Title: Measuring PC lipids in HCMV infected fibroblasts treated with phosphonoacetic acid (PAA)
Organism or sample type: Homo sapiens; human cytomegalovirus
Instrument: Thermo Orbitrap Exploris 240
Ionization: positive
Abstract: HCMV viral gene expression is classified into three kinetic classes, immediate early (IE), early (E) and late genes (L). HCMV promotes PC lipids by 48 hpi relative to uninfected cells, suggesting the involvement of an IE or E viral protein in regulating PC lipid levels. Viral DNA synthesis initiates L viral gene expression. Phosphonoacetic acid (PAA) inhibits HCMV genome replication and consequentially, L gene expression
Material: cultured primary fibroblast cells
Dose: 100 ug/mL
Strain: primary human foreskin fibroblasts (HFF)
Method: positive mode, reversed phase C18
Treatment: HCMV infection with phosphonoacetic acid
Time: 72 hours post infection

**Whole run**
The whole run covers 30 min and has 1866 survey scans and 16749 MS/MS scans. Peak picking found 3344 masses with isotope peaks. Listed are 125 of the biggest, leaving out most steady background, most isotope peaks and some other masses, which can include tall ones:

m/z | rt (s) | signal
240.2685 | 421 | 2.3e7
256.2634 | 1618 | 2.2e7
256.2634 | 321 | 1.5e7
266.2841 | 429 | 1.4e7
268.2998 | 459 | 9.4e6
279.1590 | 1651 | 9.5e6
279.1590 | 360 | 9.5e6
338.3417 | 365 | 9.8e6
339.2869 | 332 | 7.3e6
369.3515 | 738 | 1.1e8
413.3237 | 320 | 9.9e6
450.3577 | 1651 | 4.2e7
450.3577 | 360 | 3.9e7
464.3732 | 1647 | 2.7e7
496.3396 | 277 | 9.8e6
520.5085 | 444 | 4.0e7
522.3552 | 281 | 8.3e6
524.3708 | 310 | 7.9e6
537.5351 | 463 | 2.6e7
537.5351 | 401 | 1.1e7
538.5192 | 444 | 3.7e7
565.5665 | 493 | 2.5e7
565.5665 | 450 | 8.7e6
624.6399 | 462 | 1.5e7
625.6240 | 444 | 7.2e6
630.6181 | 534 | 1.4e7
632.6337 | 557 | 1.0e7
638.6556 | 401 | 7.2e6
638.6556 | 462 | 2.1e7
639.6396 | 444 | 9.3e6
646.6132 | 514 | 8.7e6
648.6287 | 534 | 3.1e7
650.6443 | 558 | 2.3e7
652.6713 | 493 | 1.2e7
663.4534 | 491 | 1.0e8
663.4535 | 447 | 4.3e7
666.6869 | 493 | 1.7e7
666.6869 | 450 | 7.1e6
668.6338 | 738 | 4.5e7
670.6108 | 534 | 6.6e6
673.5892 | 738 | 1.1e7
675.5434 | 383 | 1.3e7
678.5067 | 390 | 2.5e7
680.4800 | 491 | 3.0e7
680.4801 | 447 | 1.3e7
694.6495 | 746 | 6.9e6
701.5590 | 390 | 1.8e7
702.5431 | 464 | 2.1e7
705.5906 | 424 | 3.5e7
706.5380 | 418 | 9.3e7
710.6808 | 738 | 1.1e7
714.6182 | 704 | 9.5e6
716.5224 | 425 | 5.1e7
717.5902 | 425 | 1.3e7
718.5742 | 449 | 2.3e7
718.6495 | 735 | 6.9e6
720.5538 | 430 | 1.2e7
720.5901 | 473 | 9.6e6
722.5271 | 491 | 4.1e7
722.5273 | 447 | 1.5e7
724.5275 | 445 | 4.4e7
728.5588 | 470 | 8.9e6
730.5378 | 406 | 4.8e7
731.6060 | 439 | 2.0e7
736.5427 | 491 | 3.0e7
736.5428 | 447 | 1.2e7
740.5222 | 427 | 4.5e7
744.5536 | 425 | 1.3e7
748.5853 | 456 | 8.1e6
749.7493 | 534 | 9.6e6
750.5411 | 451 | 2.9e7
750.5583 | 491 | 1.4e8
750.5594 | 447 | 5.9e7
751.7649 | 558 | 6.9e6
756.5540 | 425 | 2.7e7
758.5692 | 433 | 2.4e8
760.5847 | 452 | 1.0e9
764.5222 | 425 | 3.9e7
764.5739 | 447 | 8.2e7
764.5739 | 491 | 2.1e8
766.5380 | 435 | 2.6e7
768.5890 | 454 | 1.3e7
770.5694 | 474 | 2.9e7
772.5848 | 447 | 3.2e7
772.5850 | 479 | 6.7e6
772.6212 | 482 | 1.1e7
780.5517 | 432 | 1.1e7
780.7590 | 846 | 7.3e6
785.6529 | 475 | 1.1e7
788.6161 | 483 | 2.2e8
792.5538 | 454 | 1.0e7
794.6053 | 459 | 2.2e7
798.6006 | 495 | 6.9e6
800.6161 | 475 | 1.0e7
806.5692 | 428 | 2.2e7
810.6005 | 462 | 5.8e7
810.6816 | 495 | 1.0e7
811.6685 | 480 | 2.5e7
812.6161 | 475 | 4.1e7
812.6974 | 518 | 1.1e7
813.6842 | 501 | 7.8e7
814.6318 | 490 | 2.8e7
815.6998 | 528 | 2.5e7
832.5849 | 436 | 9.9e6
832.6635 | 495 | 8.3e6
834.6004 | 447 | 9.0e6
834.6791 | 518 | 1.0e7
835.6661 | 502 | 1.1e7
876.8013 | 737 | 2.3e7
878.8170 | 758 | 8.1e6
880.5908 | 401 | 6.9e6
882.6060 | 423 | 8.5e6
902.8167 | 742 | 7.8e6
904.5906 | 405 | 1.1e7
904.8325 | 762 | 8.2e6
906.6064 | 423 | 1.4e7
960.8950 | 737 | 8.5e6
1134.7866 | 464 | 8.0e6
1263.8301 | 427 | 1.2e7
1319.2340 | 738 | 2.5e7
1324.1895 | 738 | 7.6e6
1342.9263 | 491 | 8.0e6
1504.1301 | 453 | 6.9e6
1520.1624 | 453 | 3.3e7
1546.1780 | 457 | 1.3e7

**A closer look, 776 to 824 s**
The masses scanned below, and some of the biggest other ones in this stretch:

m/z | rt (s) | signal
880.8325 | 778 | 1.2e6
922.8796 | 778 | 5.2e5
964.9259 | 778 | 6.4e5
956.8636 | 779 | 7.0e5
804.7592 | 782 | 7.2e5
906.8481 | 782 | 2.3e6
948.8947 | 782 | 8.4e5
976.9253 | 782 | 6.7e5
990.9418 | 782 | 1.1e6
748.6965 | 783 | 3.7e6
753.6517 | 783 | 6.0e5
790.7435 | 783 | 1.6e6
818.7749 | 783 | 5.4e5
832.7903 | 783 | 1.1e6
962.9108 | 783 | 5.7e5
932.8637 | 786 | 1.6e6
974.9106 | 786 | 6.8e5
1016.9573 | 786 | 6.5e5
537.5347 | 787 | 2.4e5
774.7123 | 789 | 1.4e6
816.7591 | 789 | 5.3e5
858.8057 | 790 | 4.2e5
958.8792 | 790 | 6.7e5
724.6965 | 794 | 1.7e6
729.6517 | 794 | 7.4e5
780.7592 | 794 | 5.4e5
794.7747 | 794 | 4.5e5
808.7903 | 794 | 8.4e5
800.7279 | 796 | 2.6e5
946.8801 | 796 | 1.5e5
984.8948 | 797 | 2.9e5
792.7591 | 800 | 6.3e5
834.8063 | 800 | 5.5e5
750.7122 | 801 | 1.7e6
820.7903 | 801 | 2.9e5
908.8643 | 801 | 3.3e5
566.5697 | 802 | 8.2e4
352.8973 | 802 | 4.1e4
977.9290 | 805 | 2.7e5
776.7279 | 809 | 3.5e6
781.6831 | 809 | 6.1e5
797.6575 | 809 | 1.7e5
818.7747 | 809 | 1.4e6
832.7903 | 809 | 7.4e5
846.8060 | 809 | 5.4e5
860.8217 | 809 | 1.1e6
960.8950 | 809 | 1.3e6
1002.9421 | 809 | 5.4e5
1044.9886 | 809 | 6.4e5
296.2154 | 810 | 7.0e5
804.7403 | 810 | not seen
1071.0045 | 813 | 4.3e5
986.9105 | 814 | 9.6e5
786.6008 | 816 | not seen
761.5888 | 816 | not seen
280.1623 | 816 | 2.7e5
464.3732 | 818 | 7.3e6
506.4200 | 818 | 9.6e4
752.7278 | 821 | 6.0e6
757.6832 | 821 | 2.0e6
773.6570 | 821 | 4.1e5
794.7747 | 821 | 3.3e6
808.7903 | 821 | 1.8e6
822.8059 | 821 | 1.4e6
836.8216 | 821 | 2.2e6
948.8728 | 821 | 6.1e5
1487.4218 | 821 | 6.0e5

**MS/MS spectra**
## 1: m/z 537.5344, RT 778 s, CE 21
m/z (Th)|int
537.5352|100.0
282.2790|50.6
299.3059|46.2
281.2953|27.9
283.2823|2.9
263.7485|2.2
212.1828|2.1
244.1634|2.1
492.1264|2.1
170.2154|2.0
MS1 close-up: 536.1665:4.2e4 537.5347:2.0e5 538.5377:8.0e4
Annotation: Likely formula C34H68N2O2 ([M+H]+, ion C34H69N2O2+). (p = 0.98). Likely class: Fatty Acyls.
Peak formulas, by exact mass:
281.2953 = C18H37N2+
282.2790 = C18H36NO+
299.3059 = C18H39N2O+
537.5352 = C34H69N2O2+ precursor
Ranked candidates for C34H68N2O2 [M+H]+:
0.58 N-[2-(hexadecanoylamino)ethyl]hexadecanamide, CCCCCCCCCCCCCCCC(=O)NCCNC(=O)CCCCCCCCCCCCCCC
0.42 not listed

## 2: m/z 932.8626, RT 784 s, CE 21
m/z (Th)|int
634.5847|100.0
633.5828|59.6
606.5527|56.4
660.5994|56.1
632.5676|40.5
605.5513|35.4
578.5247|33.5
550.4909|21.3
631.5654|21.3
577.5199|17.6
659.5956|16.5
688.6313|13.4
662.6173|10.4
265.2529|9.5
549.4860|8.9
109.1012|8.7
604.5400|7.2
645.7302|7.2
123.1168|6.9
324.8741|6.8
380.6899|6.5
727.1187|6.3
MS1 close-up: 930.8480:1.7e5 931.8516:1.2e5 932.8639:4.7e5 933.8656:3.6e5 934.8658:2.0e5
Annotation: triacylglycerol; TG 56:2; C59H110O6; [M+NH4]+. Only the total of carbons and double bonds is known.
Peak formulas, by exact mass:
109.1012 = C8H13+
123.1168 = C9H15+
265.2529 = C18H33O+
549.4860 = C35H65O4+
577.5199 = C37H69O4+
605.5513 = C39H73O4+
631.5654 = C41H75O4+
633.5828 = C41H77O4+
659.5956 = C43H79O4+

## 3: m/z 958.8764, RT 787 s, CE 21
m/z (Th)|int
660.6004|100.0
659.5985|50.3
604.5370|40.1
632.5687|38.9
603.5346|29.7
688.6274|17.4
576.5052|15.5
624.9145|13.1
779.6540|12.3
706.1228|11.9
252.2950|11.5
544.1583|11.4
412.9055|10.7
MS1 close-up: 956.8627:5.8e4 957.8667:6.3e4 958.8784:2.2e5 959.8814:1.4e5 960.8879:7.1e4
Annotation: [M+NH4]+ of TG 58:3, C61H112O6 (rule-based lipid annotation). Sum composition; the individual chains are not resolved.
Peak formulas, by exact mass:
603.5346 = C39H71O4+
659.5985 = C43H79O4+

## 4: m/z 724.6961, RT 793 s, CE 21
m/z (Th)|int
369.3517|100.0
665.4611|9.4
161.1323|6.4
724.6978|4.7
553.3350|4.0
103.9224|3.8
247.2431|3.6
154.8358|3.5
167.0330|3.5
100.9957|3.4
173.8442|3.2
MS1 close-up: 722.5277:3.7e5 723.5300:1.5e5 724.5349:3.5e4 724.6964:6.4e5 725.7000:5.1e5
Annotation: Level 3: CE 22:1 | C49H86O2 | [M+NH4]+.
Peak formulas, by exact mass:
161.1323 = C12H17+
369.3517 = C27H45+
724.6978 = C49H90NO2+ precursor

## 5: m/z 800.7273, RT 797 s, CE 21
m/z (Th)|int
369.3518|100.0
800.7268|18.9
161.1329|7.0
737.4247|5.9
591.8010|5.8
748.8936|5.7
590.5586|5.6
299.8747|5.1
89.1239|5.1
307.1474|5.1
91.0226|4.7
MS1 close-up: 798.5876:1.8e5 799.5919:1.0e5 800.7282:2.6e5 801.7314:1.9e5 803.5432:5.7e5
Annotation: A weak lead: CE 28:5, C55H90O2, [M+NH4]+. (p = 0.63).
Peak formulas, by exact mass:
161.1329 = C12H17+
369.3518 = C27H45+
800.7268 = C55H94NO2+ precursor

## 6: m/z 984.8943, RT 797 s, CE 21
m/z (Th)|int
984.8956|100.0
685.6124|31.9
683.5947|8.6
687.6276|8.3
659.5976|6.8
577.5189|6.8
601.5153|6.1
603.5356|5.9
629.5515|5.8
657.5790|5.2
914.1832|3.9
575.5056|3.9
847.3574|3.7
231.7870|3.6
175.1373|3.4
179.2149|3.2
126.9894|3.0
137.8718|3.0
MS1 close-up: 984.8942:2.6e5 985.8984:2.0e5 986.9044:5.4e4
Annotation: Lipid: TG 60:4 (C63H114O6, [M+NH4]+). Only the total of carbons and double bonds is known.
Peak formulas, by exact mass:
577.5189 = C37H69O4+
603.5356 = C39H71O4+
629.5515 = C41H73O4+
659.5976 = C43H79O4+
685.6124 = C45H81O4+
687.6276 = C45H83O4+
984.8956 = C63H118NO6+ precursor

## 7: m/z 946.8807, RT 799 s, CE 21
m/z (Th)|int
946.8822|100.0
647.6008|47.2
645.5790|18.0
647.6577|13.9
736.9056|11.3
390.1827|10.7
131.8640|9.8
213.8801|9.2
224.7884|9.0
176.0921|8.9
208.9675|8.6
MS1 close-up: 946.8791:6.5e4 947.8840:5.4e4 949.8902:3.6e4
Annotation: Ion formula C60H116NO6+; adduct and structure open. A better scan would help confirm this.

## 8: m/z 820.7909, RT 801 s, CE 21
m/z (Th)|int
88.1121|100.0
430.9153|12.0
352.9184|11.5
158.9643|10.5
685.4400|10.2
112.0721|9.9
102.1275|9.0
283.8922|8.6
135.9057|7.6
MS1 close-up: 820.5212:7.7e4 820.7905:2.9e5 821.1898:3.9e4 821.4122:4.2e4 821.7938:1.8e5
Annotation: No confident formula. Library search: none.

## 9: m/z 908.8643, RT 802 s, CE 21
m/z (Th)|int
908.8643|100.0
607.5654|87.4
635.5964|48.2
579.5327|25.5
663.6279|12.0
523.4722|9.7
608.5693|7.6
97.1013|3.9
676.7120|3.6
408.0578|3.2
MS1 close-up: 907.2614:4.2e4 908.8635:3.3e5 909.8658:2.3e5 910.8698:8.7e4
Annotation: Level 3: TG 54:0 | C57H110O6 | [M+NH4]+. Sum composition; the individual chains are not resolved.
Peak formulas, by exact mass:
97.1013 = C7H13+
523.4722 = C33H63O4+
607.5654 = C39H75O4+
635.5964 = C41H79O4+
663.6279 = C43H83O4+
908.8643 = C57H114NO6+ precursor

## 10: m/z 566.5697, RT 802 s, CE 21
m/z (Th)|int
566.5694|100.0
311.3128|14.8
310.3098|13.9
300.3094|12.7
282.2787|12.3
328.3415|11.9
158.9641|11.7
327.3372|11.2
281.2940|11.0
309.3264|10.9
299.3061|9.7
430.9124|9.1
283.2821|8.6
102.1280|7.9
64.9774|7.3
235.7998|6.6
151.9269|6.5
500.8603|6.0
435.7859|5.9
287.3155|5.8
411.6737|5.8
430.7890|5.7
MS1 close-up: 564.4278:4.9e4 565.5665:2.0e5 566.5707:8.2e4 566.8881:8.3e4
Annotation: Ion formula C36H73N2O2+; adduct and structure open. The selected precursor is its M+1 isotope peak. The spectrum may be mixed.

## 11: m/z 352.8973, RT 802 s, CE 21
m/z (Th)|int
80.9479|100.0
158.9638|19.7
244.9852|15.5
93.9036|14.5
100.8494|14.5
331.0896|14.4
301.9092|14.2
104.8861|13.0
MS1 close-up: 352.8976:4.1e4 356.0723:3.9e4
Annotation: Reads as inorganic or metal-containing ion. (p = 0.65)

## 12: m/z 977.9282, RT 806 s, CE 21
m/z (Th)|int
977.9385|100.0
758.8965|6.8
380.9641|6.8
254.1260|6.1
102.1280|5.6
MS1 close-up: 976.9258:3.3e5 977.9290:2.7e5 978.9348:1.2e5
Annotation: Tentative composition C62H122NO6+. The selected precursor is its M+1 isotope peak.

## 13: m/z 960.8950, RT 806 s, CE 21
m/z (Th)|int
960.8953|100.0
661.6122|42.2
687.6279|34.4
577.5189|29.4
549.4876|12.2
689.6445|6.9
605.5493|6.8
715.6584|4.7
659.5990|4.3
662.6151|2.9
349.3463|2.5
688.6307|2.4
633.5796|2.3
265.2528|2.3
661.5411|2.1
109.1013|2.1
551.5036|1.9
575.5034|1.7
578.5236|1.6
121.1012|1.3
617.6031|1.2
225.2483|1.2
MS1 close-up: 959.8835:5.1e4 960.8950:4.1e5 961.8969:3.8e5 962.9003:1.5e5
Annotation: triacylglycerol; TG 58:2; C61H114O6; [M+NH4]+.
Peak formulas, by exact mass:
109.1013 = C8H13+
265.2528 = C18H33O+
349.3463 = C24H45O+
549.4876 = C35H65O4+
551.5036 = C35H67O4+
575.5034 = C37H67O4+
577.5189 = C37H69O4+
605.5493 = C39H73O4+
633.5796 = C41H77O4+
659.5990 = C43H79O4+
661.6122 = C43H81O4+
687.6279 = C45H83O4+
689.6445 = C45H85O4+
715.6584 = C47H87O4+
960.8953 = C61H118NO6+ precursor

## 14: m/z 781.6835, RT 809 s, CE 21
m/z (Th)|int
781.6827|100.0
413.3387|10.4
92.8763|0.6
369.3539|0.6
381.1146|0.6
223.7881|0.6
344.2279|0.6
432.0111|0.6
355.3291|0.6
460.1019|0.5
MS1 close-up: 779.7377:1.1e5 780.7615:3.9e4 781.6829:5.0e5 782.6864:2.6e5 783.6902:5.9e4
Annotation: A weak lead: CE 26:3, C53H90O2, [M+Na]+. This ion alone may not settle the call. (p = 0.66).
Peak formulas, by exact mass:
413.3387 = C26H46NaO2+
781.6827 = C53H90NaO2+ precursor

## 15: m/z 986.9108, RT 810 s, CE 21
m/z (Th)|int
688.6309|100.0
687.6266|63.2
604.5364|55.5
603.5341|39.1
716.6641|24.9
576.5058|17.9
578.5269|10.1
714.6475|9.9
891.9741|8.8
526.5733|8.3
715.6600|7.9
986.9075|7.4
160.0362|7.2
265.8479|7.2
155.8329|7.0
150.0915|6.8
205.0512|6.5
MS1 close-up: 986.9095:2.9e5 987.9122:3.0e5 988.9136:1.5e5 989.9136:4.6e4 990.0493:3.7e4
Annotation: Level 3: TG 60:3 | C63H116O6 | [M+NH4]+.
Peak formulas, by exact mass:
150.0915 = C9H12NO+
603.5341 = C39H71O4+
687.6266 = C45H83O4+
715.6600 = C47H87O4+
986.9075 = C63H120NO6+ precursor

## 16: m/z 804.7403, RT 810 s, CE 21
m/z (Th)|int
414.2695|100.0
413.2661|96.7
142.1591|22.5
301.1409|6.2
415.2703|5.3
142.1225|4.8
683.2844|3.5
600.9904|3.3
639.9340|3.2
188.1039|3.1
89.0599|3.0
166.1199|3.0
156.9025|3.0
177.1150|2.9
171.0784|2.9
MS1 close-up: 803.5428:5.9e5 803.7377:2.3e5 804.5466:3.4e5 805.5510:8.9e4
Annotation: Tentative composition C55H96NO2+. The selected precursor is its M+2 isotope peak.

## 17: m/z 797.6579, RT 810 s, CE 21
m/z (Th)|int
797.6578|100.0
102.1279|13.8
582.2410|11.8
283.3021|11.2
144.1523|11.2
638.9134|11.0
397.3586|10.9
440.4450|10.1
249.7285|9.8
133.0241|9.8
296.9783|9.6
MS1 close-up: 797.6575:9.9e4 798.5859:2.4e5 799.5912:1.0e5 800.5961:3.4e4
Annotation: Appears at about the same time as scan 14, and together they fit one molecule, C53H90O2, as [M+Na]+ there and [M+K]+ here. The ion is then C53H90KO2+.

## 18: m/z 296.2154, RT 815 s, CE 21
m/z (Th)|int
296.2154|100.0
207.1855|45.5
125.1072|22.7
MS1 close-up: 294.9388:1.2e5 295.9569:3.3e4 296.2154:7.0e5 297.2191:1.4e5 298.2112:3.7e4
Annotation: Candidate ion formulas, none certain: C16H30N3S+ 0.86. The first would be C16H29N3S as [M+H]+. If C16H30N3S+: peaks explained: 207.1855 C13H23N2+, 125.1072 C7H13N2+. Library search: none.

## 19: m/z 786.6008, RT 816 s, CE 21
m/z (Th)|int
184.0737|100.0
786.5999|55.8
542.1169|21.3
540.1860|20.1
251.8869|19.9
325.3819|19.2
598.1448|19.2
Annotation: [M+H]+ of PC 36:2, C44H84NO8P (rule-based lipid annotation). Sum composition; the individual chains are not resolved.
Peak formulas, by exact mass:
184.0737 = C5H15NO4P+
325.3819 = C23H49+
786.5999 = C44H85NO8P+ precursor

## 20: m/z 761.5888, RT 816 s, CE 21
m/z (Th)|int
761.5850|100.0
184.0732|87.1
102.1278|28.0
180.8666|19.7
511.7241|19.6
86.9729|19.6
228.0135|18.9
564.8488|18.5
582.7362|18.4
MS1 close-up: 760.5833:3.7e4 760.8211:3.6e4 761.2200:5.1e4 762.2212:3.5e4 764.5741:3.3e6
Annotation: Likely the lipid PC 34:1 (C42H82NO8P, [M+H]+). The selected precursor is its M+1 isotope peak. (p = 0.76)

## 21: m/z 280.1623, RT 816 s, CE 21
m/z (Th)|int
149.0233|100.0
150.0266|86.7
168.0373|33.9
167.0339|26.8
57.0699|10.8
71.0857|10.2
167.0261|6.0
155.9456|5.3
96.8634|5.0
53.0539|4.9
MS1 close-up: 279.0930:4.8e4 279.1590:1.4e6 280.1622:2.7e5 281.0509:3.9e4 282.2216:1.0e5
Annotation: [M+H]+ of C16H22O4; best candidate, uncertain: MEHP, CCCCC(CC)COC(=O)c1ccccc1C(=O)O. (p = 0.62) Likely class: Benzene and substituted derivatives. The selected precursor is its M+1 isotope peak.

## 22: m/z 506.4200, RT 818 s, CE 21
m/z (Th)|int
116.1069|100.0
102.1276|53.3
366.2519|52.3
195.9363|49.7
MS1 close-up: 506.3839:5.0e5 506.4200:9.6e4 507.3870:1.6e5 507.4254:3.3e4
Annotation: Tentative composition C31H56NO4+. (p = 0.80) The spectrum may be mixed.
Peak formulas, by exact mass:
102.1276 = C6H16N+
116.1069 = C6H14NO+

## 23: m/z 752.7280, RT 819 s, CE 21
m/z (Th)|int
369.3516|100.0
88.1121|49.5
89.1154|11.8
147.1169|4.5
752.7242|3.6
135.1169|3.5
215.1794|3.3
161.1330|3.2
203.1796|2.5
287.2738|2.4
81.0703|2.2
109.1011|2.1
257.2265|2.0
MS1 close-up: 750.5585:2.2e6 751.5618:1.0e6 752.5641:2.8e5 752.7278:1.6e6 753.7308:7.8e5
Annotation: Ion formula C51H94NO2+; adduct and structure open. (p = 1.00). Likely class: Steroids and steroid derivatives.
Peak formulas, by exact mass:
147.1169 = C11H15+
369.3516 = C27H45+
752.7242 = C51H94NO2+ precursor

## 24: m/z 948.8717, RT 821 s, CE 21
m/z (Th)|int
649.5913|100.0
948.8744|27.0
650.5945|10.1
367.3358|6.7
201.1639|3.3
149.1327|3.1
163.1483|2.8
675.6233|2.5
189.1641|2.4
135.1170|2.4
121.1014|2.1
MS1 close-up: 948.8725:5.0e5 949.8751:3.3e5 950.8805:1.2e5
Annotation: Tentative composition C63H114NO4+. (p = 0.66).
Peak formulas, by exact mass:
367.3358 = C27H43+
649.5913 = C45H77O2+
948.8744 = C63H114NO4+ precursor
Ranked candidates for C63H110O4 [M+NH4]+:
0.07 CCCCCCCCC=CCCCCCCCC(=O)OCC(C)CCCC(C)C1CCC2C3CC=C4CC(OC(=O)CCCCCCCC=CCCCCCCCC)CCC4(C)C3CCC12C (in silico)
0.03 CCCCCCCCC=CCCCCCCCC(=O)OC1CCC2(C)C(=CCC3C2CCC2(C)C(C(C)CCC(OC(=O)CCCCCCCC=CCCCCCCCC)C(C)C)CCC32)C1 (in silico)
0.90 not listed

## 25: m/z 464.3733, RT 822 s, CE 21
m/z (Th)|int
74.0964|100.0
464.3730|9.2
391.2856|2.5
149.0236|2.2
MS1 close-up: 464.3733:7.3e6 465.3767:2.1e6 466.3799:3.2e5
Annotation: Tentative composition C28H50NO4+. (p = 0.78).
Peak formulas, by exact mass:
74.0964 = C4H12N+
464.3730 = C28H50NO4+ precursor

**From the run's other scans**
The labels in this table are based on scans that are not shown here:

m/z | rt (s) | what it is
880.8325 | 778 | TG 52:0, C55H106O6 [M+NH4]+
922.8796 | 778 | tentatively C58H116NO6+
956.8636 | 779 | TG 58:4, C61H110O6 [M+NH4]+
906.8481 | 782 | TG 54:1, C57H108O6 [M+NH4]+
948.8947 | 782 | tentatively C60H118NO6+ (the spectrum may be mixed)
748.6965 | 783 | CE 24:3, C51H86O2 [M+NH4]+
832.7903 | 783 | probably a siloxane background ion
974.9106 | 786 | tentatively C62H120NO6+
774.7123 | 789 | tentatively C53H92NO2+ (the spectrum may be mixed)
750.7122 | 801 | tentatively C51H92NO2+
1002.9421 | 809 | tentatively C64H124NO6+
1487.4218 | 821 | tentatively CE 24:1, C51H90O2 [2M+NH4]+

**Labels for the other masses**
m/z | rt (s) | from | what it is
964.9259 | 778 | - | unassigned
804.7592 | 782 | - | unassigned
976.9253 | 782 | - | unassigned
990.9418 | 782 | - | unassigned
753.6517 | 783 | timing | probably [M+Na]+ of the molecule that gives 748.6965 (CE 24:3)
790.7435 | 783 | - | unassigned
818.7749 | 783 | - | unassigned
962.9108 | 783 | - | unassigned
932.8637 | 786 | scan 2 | TG 56:2, C59H110O6 [M+NH4]+
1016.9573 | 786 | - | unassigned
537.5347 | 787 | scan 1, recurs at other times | probably C34H68N2O2 [M+H]+ (perhaps background, or a peak's tail)
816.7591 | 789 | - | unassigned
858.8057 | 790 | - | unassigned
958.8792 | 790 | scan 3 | TG 58:3, C61H112O6 [M+NH4]+
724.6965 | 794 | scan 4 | CE 22:1, C49H86O2 [M+NH4]+
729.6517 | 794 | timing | probably [M+Na]+ of the molecule that gives 724.6965 (CE 22:1)
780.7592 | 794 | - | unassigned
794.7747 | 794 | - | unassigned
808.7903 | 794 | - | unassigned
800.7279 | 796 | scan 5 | tentatively CE 28:5, C55H90O2 [M+NH4]+
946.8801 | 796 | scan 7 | probably C60H116NO6+
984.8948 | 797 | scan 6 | TG 60:4, C63H114O6 [M+NH4]+
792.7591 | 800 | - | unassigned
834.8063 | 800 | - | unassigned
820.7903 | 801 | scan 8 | unassigned
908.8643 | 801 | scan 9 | TG 54:0, C57H110O6 [M+NH4]+
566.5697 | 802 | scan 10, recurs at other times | perhaps an isotope peak of C36H73N2O2+ (perhaps background, or a peak's tail)
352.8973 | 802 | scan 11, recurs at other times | probably an inorganic or metal-containing ion (perhaps background, or a peak's tail)
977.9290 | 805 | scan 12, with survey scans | probably an isotope peak of 976.9261
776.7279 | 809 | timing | probably [M+NH4]+ of the molecule that gives 781.6831 (tentatively CE 26:3)
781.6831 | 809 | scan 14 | tentatively CE 26:3, C53H90O2 [M+Na]+
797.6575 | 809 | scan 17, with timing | probably [M+K]+ of the molecule that gives 781.6831 (tentatively CE 26:3)
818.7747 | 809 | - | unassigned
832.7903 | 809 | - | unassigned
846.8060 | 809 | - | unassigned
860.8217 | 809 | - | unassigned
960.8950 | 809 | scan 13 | TG 58:2, C61H114O6 [M+NH4]+
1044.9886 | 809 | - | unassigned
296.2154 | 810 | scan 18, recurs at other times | unassigned (perhaps background, or a peak's tail)
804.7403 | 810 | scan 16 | perhaps an isotope peak of C55H96NO2+ (not in the survey scan, so doubtful)
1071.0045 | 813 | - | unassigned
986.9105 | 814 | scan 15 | TG 60:3, C63H116O6 [M+NH4]+
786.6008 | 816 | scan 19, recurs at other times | PC 36:2, C44H84NO8P [M+H]+ (not in the survey scan, so doubtful) (perhaps background, or a peak's tail)
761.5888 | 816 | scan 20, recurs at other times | perhaps an isotope peak of C42H83NO8P+ (not in the survey scan, so doubtful) (perhaps background, or a peak's tail)
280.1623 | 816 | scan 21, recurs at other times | perhaps an isotope peak of C16H23O4+ (perhaps background, or a peak's tail)
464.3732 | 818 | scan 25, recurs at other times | tentatively C28H50NO4+ (perhaps background, or a peak's tail)
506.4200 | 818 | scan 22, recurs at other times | tentatively C31H56NO4+ (the spectrum may be mixed) (perhaps background, or a peak's tail)
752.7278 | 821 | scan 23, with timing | probably [M+NH4]+ of the molecule that gives 1487.4218 (tentatively CE 24:1)
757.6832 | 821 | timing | probably [M+Na]+ of the molecule that gives 1487.4218 (tentatively CE 24:1)
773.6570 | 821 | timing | probably [M+K]+ of the molecule that gives 1487.4218 (tentatively CE 24:1)
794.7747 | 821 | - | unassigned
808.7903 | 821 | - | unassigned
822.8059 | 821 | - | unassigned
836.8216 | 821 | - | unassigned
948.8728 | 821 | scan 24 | tentatively C63H114NO4+

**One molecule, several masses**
- At 783 s, 2 masses probably come from one molecule, CE 24:3 (C51H86O2): 748.6965 [M+NH4]+ and 753.6517 [M+Na]+.
- At 794 s, 2 masses probably come from one molecule, CE 22:1 (C49H86O2): 724.6965 [M+NH4]+ and 729.6517 [M+Na]+.
- At 809 s, 3 masses probably come from one molecule, tentatively CE 26:3 (C53H90O2): 781.6831 [M+Na]+, 776.7279 [M+NH4]+ and 797.6575 [M+K]+.
- At 821 s, 4 masses probably come from one molecule, tentatively CE 24:1 (C51H90O2): 1487.4218 [2M+NH4]+, 757.6832 [M+Na]+, 752.7278 [M+NH4]+ and 773.6570 [M+K]+.